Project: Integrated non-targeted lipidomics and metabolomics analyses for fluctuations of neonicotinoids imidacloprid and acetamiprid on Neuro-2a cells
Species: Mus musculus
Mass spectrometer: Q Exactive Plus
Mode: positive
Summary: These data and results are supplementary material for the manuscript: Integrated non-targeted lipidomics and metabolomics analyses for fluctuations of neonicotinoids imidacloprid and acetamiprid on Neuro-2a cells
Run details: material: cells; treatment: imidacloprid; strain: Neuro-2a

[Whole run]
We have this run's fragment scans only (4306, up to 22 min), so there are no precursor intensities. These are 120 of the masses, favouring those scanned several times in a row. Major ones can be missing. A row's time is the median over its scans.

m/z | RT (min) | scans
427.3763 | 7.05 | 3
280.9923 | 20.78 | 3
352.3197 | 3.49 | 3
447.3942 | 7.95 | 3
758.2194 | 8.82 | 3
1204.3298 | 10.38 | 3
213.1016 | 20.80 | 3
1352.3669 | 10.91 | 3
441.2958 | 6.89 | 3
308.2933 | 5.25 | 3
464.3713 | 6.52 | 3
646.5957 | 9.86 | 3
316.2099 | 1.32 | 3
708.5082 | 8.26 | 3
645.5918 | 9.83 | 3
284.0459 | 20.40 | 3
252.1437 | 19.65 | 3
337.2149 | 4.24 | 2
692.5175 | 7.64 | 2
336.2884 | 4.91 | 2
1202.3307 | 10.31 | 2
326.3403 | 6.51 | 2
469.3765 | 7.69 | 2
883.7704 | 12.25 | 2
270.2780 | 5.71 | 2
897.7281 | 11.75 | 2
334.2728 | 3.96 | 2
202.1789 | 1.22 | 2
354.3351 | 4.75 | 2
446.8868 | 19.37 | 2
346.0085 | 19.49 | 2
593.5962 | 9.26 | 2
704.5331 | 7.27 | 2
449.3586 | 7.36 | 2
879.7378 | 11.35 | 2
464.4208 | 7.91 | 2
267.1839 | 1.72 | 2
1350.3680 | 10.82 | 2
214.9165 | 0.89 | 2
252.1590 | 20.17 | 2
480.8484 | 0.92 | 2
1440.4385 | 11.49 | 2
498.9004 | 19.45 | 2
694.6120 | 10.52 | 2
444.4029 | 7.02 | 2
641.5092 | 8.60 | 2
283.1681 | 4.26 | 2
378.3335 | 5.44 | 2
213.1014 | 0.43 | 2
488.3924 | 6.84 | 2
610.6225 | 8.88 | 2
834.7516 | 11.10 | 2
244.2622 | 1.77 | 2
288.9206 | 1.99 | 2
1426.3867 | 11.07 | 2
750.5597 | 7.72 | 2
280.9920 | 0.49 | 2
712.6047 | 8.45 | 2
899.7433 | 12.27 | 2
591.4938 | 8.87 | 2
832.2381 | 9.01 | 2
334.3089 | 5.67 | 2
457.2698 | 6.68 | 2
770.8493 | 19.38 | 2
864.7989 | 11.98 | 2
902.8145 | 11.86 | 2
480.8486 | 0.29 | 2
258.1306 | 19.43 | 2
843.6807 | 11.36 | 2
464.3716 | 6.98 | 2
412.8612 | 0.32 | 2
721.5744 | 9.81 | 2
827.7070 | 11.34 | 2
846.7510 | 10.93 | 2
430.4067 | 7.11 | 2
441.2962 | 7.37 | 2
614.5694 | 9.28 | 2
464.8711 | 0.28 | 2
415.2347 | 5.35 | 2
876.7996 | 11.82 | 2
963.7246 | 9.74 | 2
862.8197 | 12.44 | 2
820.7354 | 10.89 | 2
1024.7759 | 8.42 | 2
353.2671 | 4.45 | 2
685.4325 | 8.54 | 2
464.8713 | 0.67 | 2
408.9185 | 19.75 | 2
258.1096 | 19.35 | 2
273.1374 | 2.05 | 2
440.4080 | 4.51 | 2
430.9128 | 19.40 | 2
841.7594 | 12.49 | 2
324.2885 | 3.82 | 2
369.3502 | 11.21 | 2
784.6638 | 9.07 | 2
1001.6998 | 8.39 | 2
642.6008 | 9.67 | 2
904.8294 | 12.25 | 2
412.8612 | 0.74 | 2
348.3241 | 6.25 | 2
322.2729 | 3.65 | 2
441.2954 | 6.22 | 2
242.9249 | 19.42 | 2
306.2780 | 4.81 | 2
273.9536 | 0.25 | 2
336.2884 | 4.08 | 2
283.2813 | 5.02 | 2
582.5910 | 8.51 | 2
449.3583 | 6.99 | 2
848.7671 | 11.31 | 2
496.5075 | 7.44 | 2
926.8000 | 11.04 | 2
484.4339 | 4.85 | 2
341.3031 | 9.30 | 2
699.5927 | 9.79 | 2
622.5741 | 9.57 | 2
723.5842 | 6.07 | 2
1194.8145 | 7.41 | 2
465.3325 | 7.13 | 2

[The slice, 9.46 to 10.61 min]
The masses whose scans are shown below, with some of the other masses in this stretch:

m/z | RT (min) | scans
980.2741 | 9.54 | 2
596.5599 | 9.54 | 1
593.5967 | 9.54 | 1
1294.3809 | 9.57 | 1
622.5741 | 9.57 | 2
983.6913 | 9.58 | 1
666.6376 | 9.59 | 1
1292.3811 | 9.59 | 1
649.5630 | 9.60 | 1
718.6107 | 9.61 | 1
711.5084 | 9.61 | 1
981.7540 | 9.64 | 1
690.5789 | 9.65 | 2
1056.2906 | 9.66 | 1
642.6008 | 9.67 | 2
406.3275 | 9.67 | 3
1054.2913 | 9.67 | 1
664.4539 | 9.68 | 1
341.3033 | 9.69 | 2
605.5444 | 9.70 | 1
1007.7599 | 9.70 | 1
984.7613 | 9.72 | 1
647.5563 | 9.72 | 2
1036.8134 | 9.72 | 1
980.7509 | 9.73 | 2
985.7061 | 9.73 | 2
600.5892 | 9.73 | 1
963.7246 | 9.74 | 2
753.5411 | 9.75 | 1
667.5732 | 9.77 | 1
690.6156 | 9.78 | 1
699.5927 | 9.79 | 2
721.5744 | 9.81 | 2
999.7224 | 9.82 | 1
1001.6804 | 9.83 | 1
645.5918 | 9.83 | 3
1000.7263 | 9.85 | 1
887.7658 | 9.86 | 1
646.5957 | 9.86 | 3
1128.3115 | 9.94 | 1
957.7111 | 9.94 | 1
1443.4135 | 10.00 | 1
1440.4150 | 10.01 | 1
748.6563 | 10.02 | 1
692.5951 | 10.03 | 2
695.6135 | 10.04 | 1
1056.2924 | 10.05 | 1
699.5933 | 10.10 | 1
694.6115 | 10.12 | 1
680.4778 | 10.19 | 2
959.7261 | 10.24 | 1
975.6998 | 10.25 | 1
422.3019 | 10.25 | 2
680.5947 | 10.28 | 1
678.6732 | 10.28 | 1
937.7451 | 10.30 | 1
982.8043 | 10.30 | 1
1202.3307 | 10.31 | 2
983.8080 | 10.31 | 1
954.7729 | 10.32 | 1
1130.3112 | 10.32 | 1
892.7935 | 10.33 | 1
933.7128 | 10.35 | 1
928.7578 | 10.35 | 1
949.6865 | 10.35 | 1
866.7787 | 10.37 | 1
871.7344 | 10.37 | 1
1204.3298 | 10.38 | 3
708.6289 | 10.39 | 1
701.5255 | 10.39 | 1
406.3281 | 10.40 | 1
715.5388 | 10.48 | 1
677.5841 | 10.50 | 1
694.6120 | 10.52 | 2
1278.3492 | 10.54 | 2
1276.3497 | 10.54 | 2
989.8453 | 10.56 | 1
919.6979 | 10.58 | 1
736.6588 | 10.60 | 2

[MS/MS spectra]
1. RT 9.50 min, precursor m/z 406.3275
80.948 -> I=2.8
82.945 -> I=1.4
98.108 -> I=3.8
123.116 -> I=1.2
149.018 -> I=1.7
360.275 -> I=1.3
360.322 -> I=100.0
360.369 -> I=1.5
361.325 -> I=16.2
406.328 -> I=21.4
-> Ion formula probably C23H45NNaO3+. Another ion of the same compound would help confirm this. Estimated probability 0.73.
Peak formulas, by exact mass: 406.328: precursor; 360.322: C22H43NNaO+ (CH2O2 lost)

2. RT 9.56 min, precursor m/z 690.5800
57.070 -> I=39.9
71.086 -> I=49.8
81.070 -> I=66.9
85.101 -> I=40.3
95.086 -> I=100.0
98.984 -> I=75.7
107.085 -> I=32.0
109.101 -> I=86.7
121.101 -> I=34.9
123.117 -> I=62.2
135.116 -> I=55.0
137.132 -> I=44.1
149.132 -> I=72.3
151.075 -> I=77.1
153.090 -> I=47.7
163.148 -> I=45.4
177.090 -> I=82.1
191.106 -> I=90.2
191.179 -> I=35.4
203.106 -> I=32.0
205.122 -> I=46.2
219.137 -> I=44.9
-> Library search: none. Ranked ion formulas (unconfirmed): C46H76NO3+, score 0.64. If right, neutral C46H72O3, [M+NH4]+. Under C46H76NO3+: assigned ions: 219.137 C14H19O2+, 205.122 C13H17O2+, 203.106 C13H15O2+, 191.179 C14H23+, 191.106 C12H15O2+, 177.090 C11H13O2+, 163.148 C12H19+, 153.090 C9H13O2+, 151.075 C9H11O2+, 149.132 C11H17+, 137.132 C10H17+, 135.116 C10H15+, 109.101 C8H13+, 107.085 C8H11+, 95.086 C7H11+, 85.101 C6H13+, 81.070 C6H9+, 71.086 C5H11+, 57.070 C4H9+.

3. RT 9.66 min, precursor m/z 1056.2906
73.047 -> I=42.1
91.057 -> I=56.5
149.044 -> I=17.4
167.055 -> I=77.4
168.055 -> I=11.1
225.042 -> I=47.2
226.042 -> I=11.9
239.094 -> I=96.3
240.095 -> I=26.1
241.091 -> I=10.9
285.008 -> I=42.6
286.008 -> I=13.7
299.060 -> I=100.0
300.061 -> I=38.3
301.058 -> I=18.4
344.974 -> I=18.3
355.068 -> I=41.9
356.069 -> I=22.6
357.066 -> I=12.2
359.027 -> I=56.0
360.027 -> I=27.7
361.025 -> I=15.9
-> Likely siloxane background ion. Estimated probability 0.95.

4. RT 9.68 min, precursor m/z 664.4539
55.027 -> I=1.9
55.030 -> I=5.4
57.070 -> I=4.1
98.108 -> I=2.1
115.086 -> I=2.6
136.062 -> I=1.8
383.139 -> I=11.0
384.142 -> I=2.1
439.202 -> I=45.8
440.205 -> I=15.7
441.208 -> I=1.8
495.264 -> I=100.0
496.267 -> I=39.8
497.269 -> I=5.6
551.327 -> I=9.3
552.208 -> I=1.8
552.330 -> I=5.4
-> [M+H]+ of C42H63O4P, probably Tris(2,4-di-tert-butylphenyl)phosphate, CC(C)(C)c1ccc(OP(=O)(Oc2ccc(C(C)(C)C)cc2C(C)(C)C)Oc2ccc(C(C)(C)C)cc2C(C)(C)C)c(C(C)(C)C)c1. The selected precursor is its M+1 isotope peak. Estimated probability 0.78.

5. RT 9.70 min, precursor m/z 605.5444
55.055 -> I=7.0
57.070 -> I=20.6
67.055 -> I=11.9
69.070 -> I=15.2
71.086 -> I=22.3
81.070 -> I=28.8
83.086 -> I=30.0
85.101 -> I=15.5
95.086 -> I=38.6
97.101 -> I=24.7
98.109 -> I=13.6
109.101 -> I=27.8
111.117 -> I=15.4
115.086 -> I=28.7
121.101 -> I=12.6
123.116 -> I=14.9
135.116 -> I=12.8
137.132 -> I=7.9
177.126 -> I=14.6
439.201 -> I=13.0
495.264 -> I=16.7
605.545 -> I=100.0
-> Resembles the [M+H-H2O]+ spectrum of DG 34:1 (m/z 577.5190); the precursor differs by +C2H4. That gives C39H73O4+. The scaffold is a hypothesis.
Peak formulas, by exact mass: 605.545: precursor; 137.132: C10H17+; 135.116: C10H15+; 111.117: C8H15+; 109.101: C8H13+; 97.101: C7H13+; 95.086: C7H11+; 85.101: C6H13+; 83.086: C6H11+; 81.070: C6H9+; 71.086: C5H11+; 69.070: C5H9+; 67.055: C5H7+; 57.070: C4H9+; 55.055: C4H7+

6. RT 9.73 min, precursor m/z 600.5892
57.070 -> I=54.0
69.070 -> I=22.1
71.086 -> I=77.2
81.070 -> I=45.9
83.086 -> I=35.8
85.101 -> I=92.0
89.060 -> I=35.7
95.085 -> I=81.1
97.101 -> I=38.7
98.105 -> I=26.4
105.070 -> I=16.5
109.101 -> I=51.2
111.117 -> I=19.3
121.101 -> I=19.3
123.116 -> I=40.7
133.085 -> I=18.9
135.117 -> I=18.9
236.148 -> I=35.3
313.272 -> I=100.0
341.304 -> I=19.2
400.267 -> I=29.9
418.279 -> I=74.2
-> Tentatively 2,3-dihydroxypropyl 6,6-bis(6-methylheptyl)octadecanoate, CCCCCCCCCCCCC(CCCCCC(C)C)(CCCCCC(C)C)CCCCC(=O)OCC(O)CO or a related isomer (C37H74O4, [M+NH4]+). Estimated probability 0.50. Class: Glycerolipids.
Peak formulas, by exact mass: 313.272: C19H37O3+; 135.117: C10H15+; 111.117: C8H15+; 109.101: C8H13+; 105.070: C8H9+; 97.101: C7H13+; 95.085: C7H11+; 85.101: C6H13+; 83.086: C6H11+; 81.070: C6H9+; 71.086: C5H11+; 69.070: C5H9+; 57.070: C4H9+

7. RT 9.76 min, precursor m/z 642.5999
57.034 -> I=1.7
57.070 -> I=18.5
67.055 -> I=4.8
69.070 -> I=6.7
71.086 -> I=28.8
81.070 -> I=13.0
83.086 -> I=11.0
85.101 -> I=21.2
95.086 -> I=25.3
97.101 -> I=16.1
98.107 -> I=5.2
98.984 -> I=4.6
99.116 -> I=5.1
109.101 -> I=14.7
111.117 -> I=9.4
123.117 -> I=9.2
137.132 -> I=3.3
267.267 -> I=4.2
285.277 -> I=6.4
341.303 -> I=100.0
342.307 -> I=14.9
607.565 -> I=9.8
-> Level 3: DG 18:0_18:0 | C39H76O5 | [M+NH4]+.
Peak formulas, by exact mass: 607.565: C39H75O4+ (H2O + NH3 lost); 341.303: C21H41O3+; 285.277: C18H37O2+; 267.267: C18H35O+; 111.117: C8H15+; 109.101: C8H13+; 99.116: C7H15+; 97.101: C7H13+; 95.086: C7H11+; 85.101: C6H13+; 83.086: C6H11+; 81.070: C6H9+; 71.086: C5H11+; 69.070: C5H9+; 67.055: C5H7+; 57.070: C4H9+

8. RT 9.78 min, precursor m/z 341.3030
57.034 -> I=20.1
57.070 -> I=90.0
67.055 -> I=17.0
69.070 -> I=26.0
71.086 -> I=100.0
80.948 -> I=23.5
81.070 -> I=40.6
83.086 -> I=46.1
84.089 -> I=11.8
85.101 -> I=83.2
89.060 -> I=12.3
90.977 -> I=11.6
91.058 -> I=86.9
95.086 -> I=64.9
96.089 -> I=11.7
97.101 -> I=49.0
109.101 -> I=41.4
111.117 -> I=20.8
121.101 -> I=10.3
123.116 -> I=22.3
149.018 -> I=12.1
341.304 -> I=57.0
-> Ion formula C21H41O3+; adduct and structure open. Estimated probability 1.00. Class: Glycerolipids. Possibly formed in the source.
Peak formulas, by exact mass: 341.304: precursor; 111.117: C8H15+; 109.101: C8H13+; 97.101: C7H13+; 95.086: C7H11+; 85.101: C6H13+; 83.086: C6H11+; 81.070: C6H9+; 71.086: C5H11+; 69.070: C5H9+; 67.055: C5H7+; 57.070: C4H9+; 57.034: C3H5O+

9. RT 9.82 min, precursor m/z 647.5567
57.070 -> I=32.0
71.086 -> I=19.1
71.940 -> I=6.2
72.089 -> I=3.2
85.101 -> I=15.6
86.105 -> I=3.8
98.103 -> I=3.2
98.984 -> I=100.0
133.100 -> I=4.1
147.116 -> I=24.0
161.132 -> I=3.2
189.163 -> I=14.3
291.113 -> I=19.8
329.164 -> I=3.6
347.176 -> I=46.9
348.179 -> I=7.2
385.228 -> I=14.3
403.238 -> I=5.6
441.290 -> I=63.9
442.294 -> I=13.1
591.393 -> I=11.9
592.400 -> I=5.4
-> Elutes with scan 7, and the two masses fit one molecule, C39H76O5, as [M+NH4]+ there and [M+Na]+ here. That would make the ion C39H76NaO5+.
Peak formulas, by exact mass: 189.163: C14H21+; 147.116: C11H15+; 133.100: C10H13+; 85.101: C6H13+; 71.086: C5H11+; 57.070: C4H9+

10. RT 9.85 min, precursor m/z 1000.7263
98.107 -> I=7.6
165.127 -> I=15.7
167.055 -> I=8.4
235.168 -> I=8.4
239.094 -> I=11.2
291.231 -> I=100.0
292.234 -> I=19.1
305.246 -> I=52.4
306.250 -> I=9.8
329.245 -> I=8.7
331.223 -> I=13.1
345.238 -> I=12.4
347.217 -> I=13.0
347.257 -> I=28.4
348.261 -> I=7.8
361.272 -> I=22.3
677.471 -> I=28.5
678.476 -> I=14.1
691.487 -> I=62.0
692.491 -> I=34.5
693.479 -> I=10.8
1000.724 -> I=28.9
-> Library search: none. No formula scored well.

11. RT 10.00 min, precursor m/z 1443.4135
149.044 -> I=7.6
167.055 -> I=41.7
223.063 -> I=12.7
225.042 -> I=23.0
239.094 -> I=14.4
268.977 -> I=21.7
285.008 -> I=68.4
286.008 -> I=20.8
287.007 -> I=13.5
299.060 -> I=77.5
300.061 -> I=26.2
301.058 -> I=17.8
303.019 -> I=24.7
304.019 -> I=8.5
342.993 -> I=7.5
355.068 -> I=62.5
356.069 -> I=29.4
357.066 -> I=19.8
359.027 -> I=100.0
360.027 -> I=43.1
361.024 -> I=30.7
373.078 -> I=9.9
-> Likely siloxane background ion. Estimated probability 0.95.

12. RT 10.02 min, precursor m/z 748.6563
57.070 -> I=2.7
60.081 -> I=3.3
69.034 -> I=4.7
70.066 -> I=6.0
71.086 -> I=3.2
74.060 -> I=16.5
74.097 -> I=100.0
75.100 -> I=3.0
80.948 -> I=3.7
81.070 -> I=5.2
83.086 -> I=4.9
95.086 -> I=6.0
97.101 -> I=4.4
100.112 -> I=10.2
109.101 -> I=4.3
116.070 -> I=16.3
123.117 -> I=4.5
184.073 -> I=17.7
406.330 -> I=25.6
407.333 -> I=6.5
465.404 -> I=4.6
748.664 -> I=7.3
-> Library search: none. Ranked ion formulas (unconfirmed): C43H91NO6P+, score 0.18. Small ions: 116.070 C5H10NO2+, 100.112 C6H14N+, 95.086 C7H11+, 81.070 C6H9+, 74.097 C4H12N+, 74.060 C3H8NO+, 70.066 C4H8N+.

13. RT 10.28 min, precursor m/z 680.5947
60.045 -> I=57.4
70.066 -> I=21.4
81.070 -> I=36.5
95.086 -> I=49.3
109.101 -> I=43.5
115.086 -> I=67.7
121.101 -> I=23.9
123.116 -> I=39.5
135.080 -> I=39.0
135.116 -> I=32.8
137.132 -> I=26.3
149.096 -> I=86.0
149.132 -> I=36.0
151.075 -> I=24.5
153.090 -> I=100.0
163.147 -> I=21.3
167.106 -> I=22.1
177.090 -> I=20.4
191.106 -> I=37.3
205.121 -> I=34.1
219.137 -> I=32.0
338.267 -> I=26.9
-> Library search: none. No formula scored well. Small ions: 163.147 C12H19+, 149.132 C11H17+, 137.132 C10H17+, 135.116 C10H15+, 115.086 C5H11N2O+, 109.101 C8H13+, 95.086 C7H11+, 81.070 C6H9+, 70.066 C4H8N+, 60.045 C2H6NO+. Often a marker: 70.066 (proline immonium); isomers are possible.

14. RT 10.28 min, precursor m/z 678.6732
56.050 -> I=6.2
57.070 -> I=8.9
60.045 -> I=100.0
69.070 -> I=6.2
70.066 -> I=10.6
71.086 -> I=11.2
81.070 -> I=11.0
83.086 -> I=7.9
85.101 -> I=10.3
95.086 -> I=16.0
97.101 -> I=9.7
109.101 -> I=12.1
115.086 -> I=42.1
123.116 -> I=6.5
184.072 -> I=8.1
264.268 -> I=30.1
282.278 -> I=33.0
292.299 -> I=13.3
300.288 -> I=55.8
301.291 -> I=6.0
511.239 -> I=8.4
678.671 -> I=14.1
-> Cer 44:1;O2, C44H87NO3, [M+H]+; ceramide by its class-specific fragments.
Peak formulas, by exact mass: 678.671: precursor; 300.288: C18H38NO2+; 292.299: C20H38N+; 282.278: C18H36NO+; 264.268: C18H34N+; 109.101: C8H13+; 97.101: C7H13+; 95.086: C7H11+; 85.101: C6H13+; 83.086: C6H11+; 81.070: C6H9+; 71.086: C5H11+; 70.066: C4H8N+; 69.070: C5H9+; 60.045: C2H6NO+; 57.070: C4H9+; 56.050: C3H6N+

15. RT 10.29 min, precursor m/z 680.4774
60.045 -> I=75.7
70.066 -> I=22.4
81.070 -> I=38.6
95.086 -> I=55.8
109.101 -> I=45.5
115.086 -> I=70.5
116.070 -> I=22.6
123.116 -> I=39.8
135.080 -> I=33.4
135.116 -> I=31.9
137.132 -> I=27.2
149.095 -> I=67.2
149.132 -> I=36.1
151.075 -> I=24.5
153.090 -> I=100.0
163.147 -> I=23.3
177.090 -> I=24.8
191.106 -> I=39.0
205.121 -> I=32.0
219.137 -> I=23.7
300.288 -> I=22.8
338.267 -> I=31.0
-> Ion formula probably C42H67NO4P+. Another ion of the same compound would help confirm this. Estimated probability 0.75.
Peak formulas, by exact mass: 163.147: C12H19+; 149.132: C11H17+; 149.095: C10H13O+; 137.132: C10H17+; 135.116: C10H15+; 135.080: C9H11O+; 109.101: C8H13+; 95.086: C7H11+; 81.070: C6H9+

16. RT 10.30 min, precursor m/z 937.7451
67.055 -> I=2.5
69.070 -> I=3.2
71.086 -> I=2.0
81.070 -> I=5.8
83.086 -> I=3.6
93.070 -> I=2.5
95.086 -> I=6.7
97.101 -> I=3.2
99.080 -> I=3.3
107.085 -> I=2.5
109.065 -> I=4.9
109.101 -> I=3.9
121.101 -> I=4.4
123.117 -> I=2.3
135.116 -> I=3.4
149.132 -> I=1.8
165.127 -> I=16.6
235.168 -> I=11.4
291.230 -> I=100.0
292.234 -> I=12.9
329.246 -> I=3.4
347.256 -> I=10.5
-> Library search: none. No formula scored well. Small ions: 95.086 C7H11+, 81.070 C6H9+.

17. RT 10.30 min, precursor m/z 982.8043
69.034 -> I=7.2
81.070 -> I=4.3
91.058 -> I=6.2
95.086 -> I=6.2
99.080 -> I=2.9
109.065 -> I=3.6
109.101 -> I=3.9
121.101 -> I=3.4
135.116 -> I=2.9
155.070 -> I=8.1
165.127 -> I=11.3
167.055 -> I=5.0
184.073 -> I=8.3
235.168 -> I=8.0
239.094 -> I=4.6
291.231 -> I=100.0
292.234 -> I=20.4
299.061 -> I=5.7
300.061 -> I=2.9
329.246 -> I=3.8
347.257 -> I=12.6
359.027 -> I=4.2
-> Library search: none. No formula scored well. Small ions: 95.086 C7H11+, 69.034 C4H5O+.

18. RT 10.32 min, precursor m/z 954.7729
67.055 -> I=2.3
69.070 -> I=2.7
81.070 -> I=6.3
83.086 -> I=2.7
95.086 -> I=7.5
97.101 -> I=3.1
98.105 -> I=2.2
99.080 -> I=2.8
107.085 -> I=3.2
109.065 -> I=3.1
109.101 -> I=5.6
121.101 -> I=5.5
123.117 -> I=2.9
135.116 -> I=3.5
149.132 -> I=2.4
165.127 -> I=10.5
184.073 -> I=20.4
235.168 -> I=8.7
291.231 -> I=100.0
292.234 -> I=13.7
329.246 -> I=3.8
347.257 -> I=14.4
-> Ion formula probably C59H104NO8+. Estimated probability 0.65.
Peak formulas, by exact mass: 347.257: C22H35O3+; 291.231: C19H31O2+; 235.168: C15H23O2+; 165.127: C11H17O+; 109.101: C8H13+; 95.086: C7H11+; 81.070: C6H9+

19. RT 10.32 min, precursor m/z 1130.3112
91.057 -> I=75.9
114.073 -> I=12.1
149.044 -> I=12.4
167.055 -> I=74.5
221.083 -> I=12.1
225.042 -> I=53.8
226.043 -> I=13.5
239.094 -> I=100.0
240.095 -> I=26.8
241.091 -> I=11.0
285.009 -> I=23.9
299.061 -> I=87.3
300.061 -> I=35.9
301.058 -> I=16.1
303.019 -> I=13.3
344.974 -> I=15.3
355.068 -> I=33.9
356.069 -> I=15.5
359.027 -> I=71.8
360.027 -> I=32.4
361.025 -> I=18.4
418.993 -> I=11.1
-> Likely siloxane background ion. Estimated probability 0.95.

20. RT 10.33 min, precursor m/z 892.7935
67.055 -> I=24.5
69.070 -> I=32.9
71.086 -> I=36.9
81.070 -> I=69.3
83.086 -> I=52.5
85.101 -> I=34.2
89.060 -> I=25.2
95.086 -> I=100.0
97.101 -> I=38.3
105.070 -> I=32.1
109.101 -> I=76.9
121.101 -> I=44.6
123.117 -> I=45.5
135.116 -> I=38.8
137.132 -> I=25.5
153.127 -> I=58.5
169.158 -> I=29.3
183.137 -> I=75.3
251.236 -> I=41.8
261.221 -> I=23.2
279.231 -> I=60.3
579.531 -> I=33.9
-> Ion formula probably C55H106NO7+.
Peak formulas, by exact mass: 579.531: C37H71O4+; 279.231: C18H31O2+; 261.221: C18H29O+; 251.236: C17H31O+; 183.137: C11H19O2+; 169.158: C11H21O+; 153.127: C10H17O+; 137.132: C10H17+; 135.116: C10H15+; 109.101: C8H13+; 105.070: C8H9+; 97.101: C7H13+; 95.086: C7H11+; 85.101: C6H13+; 83.086: C6H11+; 81.070: C6H9+; 71.086: C5H11+; 69.070: C5H9+; 67.055: C5H7+

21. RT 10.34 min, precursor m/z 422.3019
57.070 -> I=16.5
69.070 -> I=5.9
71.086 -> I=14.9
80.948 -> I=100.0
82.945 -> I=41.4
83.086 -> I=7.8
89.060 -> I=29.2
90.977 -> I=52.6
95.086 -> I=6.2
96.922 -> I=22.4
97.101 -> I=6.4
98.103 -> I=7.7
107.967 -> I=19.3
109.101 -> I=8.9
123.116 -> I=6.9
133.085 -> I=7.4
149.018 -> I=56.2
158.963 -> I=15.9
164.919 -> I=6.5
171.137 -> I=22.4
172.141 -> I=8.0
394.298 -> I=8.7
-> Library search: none. No formula scored well. Small ions: 109.101 C8H13+, 97.101 C7H13+, 95.086 C7H11+, 89.060 C4H9O2+, 83.086 C6H11+, 71.086 C5H11+, 69.070 C5H9+, 57.070 C4H9+. Often a marker: 89.060 (polyethylene glycol unit); isomers are possible.

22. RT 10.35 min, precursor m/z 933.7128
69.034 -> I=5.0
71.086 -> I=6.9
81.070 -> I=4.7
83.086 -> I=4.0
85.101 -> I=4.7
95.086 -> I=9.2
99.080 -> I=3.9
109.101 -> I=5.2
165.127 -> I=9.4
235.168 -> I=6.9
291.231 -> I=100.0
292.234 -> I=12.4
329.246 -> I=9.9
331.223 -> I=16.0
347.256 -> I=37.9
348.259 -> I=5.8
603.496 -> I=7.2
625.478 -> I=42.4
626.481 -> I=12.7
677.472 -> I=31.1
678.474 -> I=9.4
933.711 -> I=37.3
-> Ion formula probably C57H98NaO8+. The call may need more than this one scan. Estimated probability 0.51.
Peak formulas, by exact mass: 933.711: precursor; 677.472: C41H66NaO6+; 625.478: C38H66NaO5+; 331.223: C19H32NaO3+; 235.168: C15H23O2+; 165.127: C11H17O+; 109.101: C8H13+; 95.086: C7H11+; 85.101: C6H13+; 81.070: C6H9+; 71.086: C5H11+; 69.034: C4H5O+

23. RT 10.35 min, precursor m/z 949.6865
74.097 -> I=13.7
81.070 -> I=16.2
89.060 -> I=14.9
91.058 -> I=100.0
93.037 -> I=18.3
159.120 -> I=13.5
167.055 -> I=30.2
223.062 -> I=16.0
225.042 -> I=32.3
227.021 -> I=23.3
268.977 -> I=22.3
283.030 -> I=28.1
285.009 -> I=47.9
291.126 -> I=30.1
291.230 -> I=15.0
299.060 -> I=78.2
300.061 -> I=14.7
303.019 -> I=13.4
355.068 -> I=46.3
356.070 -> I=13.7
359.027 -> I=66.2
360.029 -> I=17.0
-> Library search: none. No formula scored well. Small ions: 89.060 C4H9O2+, 81.070 C6H9+, 74.097 C4H12N+.

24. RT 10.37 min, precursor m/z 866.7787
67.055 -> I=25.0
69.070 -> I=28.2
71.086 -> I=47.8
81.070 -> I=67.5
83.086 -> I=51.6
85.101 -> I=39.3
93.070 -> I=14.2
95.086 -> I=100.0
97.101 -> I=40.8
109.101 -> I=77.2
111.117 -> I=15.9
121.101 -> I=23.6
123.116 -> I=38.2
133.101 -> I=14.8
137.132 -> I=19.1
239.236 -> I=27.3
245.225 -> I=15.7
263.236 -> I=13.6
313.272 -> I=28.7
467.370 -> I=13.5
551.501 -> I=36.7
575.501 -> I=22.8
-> Ion formula probably C53H104NO7+.
Peak formulas, by exact mass: 551.501: C35H67O4+; 467.370: C28H51O5+; 313.272: C19H37O3+; 263.236: C18H31O+; 245.225: C18H29+; 239.236: C16H31O+; 137.132: C10H17+; 133.101: C10H13+; 111.117: C8H15+; 109.101: C8H13+; 97.101: C7H13+; 95.086: C7H11+; 93.070: C7H9+; 85.101: C6H13+; 83.086: C6H11+; 81.070: C6H9+; 71.086: C5H11+; 69.070: C5H9+; 67.055: C5H7+

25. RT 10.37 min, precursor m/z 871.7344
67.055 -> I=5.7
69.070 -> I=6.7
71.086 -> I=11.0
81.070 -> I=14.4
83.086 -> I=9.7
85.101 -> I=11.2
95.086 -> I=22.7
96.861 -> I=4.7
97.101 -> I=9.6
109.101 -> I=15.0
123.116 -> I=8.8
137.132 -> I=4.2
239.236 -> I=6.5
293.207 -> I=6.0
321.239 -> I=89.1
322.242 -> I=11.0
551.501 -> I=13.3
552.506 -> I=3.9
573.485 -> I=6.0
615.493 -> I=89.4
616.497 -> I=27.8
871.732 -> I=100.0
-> Ion formula probably C53H100NaO7+.
Peak formulas, by exact mass: 871.732: precursor; 615.493: C37H68NaO5+; 321.239: C18H34NaO3+; 293.207: C16H30NaO3+; 239.236: C16H31O+; 137.132: C10H17+; 109.101: C8H13+; 97.101: C7H13+; 95.086: C7H11+; 85.101: C6H13+; 83.086: C6H11+; 81.070: C6H9+; 71.086: C5H11+; 69.070: C5H9+; 67.055: C5H7+

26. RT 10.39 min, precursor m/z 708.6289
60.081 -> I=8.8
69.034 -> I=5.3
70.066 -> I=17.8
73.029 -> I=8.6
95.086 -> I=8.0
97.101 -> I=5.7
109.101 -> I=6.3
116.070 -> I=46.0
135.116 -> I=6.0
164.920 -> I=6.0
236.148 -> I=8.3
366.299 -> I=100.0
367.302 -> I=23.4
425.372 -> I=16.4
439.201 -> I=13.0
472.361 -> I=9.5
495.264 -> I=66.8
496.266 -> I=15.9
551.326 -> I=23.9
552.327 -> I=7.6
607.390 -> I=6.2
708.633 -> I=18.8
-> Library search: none. No formula scored well. Small ions: 135.116 C10H15+, 116.070 C5H10NO2+, 109.101 C8H13+, 97.101 C7H13+, 95.086 C7H11+, 73.029 C3H5O2+, 70.066 C4H8N+, 69.034 C4H5O+, 60.081 C3H10N+. Often a marker: 70.066 (proline immonium); isomers are possible.

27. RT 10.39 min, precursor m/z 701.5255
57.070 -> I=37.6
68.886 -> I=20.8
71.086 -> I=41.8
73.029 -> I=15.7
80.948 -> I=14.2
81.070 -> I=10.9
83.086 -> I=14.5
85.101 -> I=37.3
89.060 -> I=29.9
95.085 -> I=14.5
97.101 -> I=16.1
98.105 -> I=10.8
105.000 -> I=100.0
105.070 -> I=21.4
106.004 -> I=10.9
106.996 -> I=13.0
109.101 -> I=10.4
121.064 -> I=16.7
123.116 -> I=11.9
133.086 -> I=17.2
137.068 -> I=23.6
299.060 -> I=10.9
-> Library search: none. No formula scored well. Small ions: 109.101 C8H13+, 105.070 C8H9+, 97.101 C7H13+, 95.085 C7H11+, 89.060 C4H9O2+, 85.101 C6H13+, 83.086 C6H11+, 81.070 C6H9+, 73.029 C3H5O2+, 71.086 C5H11+, 57.070 C4H9+. Often a marker: 89.060 (polyethylene glycol unit); isomers are possible.

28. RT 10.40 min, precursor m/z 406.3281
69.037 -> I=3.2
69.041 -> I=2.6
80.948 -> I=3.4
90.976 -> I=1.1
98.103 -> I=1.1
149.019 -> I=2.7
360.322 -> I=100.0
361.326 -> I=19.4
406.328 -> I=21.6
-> Ion formula probably C23H45NNaO3+. Another ion of the same compound would help confirm this. Estimated probability 0.85.
Peak formulas, by exact mass: 406.328: precursor; 360.322: C22H43NNaO+ (CH2O2 lost)

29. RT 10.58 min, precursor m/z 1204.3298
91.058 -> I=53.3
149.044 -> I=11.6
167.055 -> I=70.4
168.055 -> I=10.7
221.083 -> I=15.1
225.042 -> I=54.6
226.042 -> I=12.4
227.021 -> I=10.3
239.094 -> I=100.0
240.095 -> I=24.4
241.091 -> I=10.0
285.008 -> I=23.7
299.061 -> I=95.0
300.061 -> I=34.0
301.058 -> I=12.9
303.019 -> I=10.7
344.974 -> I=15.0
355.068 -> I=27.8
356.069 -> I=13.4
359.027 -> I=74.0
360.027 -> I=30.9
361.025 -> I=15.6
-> Likely siloxane background ion. Estimated probability 0.95.

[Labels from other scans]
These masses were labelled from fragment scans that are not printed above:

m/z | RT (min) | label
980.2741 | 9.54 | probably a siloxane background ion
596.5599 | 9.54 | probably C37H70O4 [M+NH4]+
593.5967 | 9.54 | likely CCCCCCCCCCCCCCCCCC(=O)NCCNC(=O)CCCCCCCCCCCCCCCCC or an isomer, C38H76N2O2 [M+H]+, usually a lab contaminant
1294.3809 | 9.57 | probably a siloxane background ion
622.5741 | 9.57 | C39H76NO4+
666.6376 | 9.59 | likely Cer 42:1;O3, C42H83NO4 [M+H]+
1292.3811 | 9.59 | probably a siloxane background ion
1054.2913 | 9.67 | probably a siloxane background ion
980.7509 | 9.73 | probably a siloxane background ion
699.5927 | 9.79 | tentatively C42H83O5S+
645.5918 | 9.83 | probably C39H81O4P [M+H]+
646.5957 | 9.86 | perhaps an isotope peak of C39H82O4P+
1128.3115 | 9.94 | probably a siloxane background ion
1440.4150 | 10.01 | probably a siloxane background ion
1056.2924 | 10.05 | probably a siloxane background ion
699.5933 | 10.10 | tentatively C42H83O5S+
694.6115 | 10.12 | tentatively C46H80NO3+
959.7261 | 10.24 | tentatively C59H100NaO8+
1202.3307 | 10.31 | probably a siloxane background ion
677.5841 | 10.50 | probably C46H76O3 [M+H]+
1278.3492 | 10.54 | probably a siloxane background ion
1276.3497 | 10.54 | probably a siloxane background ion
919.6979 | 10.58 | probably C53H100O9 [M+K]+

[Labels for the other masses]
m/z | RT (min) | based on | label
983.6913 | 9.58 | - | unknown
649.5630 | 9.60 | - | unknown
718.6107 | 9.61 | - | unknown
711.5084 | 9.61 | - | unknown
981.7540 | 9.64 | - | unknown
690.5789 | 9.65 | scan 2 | unknown
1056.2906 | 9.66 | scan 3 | probably a siloxane background ion
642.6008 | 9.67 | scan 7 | DG 18:0_18:0, C39H76O5 [M+NH4]+
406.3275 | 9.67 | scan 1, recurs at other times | tentatively C23H45NNaO3+ (perhaps background, or a peak's tail)
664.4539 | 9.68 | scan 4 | perhaps an isotope peak of C42H64O4P+
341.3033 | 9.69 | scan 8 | C21H41O3+
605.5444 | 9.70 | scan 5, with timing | C39H73O4+, though it may just be [M+Na]+ of the molecule that gives 600.5892 (C37H74O4)
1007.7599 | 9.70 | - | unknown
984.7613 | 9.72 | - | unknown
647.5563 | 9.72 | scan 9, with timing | probably [M+Na]+ of the molecule that gives 642.6008 (DG 18:0_18:0)
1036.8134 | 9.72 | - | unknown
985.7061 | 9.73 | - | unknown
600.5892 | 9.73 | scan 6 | tentatively 2,3-dihydroxypropyl 6,6-bis(6-methylheptyl)octadecanoate or an isomer, C37H74O4 [M+NH4]+
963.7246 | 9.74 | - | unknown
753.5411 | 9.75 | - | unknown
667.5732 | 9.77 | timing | probably [M+Na]+ of the molecule that gives 645.5918 (C39H81O4P)
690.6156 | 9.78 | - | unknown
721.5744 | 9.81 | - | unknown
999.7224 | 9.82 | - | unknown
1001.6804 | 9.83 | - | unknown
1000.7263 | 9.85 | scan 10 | unknown
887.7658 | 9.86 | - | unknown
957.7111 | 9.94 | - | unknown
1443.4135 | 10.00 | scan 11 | probably a siloxane background ion
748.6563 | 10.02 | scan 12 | unknown
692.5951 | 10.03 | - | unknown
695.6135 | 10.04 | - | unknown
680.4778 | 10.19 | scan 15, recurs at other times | tentatively C42H67NO4P+ (perhaps background, or a peak's tail)
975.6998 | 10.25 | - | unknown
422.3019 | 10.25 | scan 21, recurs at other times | unknown (perhaps background, or a peak's tail)
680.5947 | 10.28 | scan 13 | unknown
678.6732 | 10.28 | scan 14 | Cer 44:1;O2, C44H87NO3 [M+H]+
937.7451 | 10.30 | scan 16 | unknown
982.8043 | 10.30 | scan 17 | unknown
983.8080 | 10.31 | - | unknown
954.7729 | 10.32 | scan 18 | tentatively C59H104NO8+
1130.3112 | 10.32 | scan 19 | probably a siloxane background ion
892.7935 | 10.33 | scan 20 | tentatively C55H106NO7+
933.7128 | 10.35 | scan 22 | tentatively C57H98NaO8+
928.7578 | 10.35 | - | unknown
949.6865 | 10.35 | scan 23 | unknown
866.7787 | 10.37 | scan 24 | tentatively C53H104NO7+
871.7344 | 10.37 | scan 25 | tentatively C53H100NaO7+
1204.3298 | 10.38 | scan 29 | probably a siloxane background ion
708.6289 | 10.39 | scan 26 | unknown
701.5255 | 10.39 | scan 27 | unknown
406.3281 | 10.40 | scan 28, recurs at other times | tentatively C23H45NNaO3+ (perhaps background, or a peak's tail)
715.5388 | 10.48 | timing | probably [M+K]+ of the molecule that gives 677.5841 (C46H76O3)
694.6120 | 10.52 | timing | probably [M+NH4]+ of the molecule that gives 677.5841 (C46H76O3)
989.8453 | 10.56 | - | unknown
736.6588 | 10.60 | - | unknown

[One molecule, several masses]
- At 9.67 min, 2 masses probably come from one molecule, DG 18:0_18:0 (C39H76O5): 642.6008 [M+NH4]+ and 647.5563 [M+Na]+.
- At 9.83 min, 2 masses probably come from one molecule, C39H81O4P: 645.5918 [M+H]+ and 667.5732 [M+Na]+.
- At 10.50 min, 3 masses probably come from one molecule, C46H76O3: 677.5841 [M+H]+, 694.6120 [M+NH4]+ and 715.5388 [M+K]+.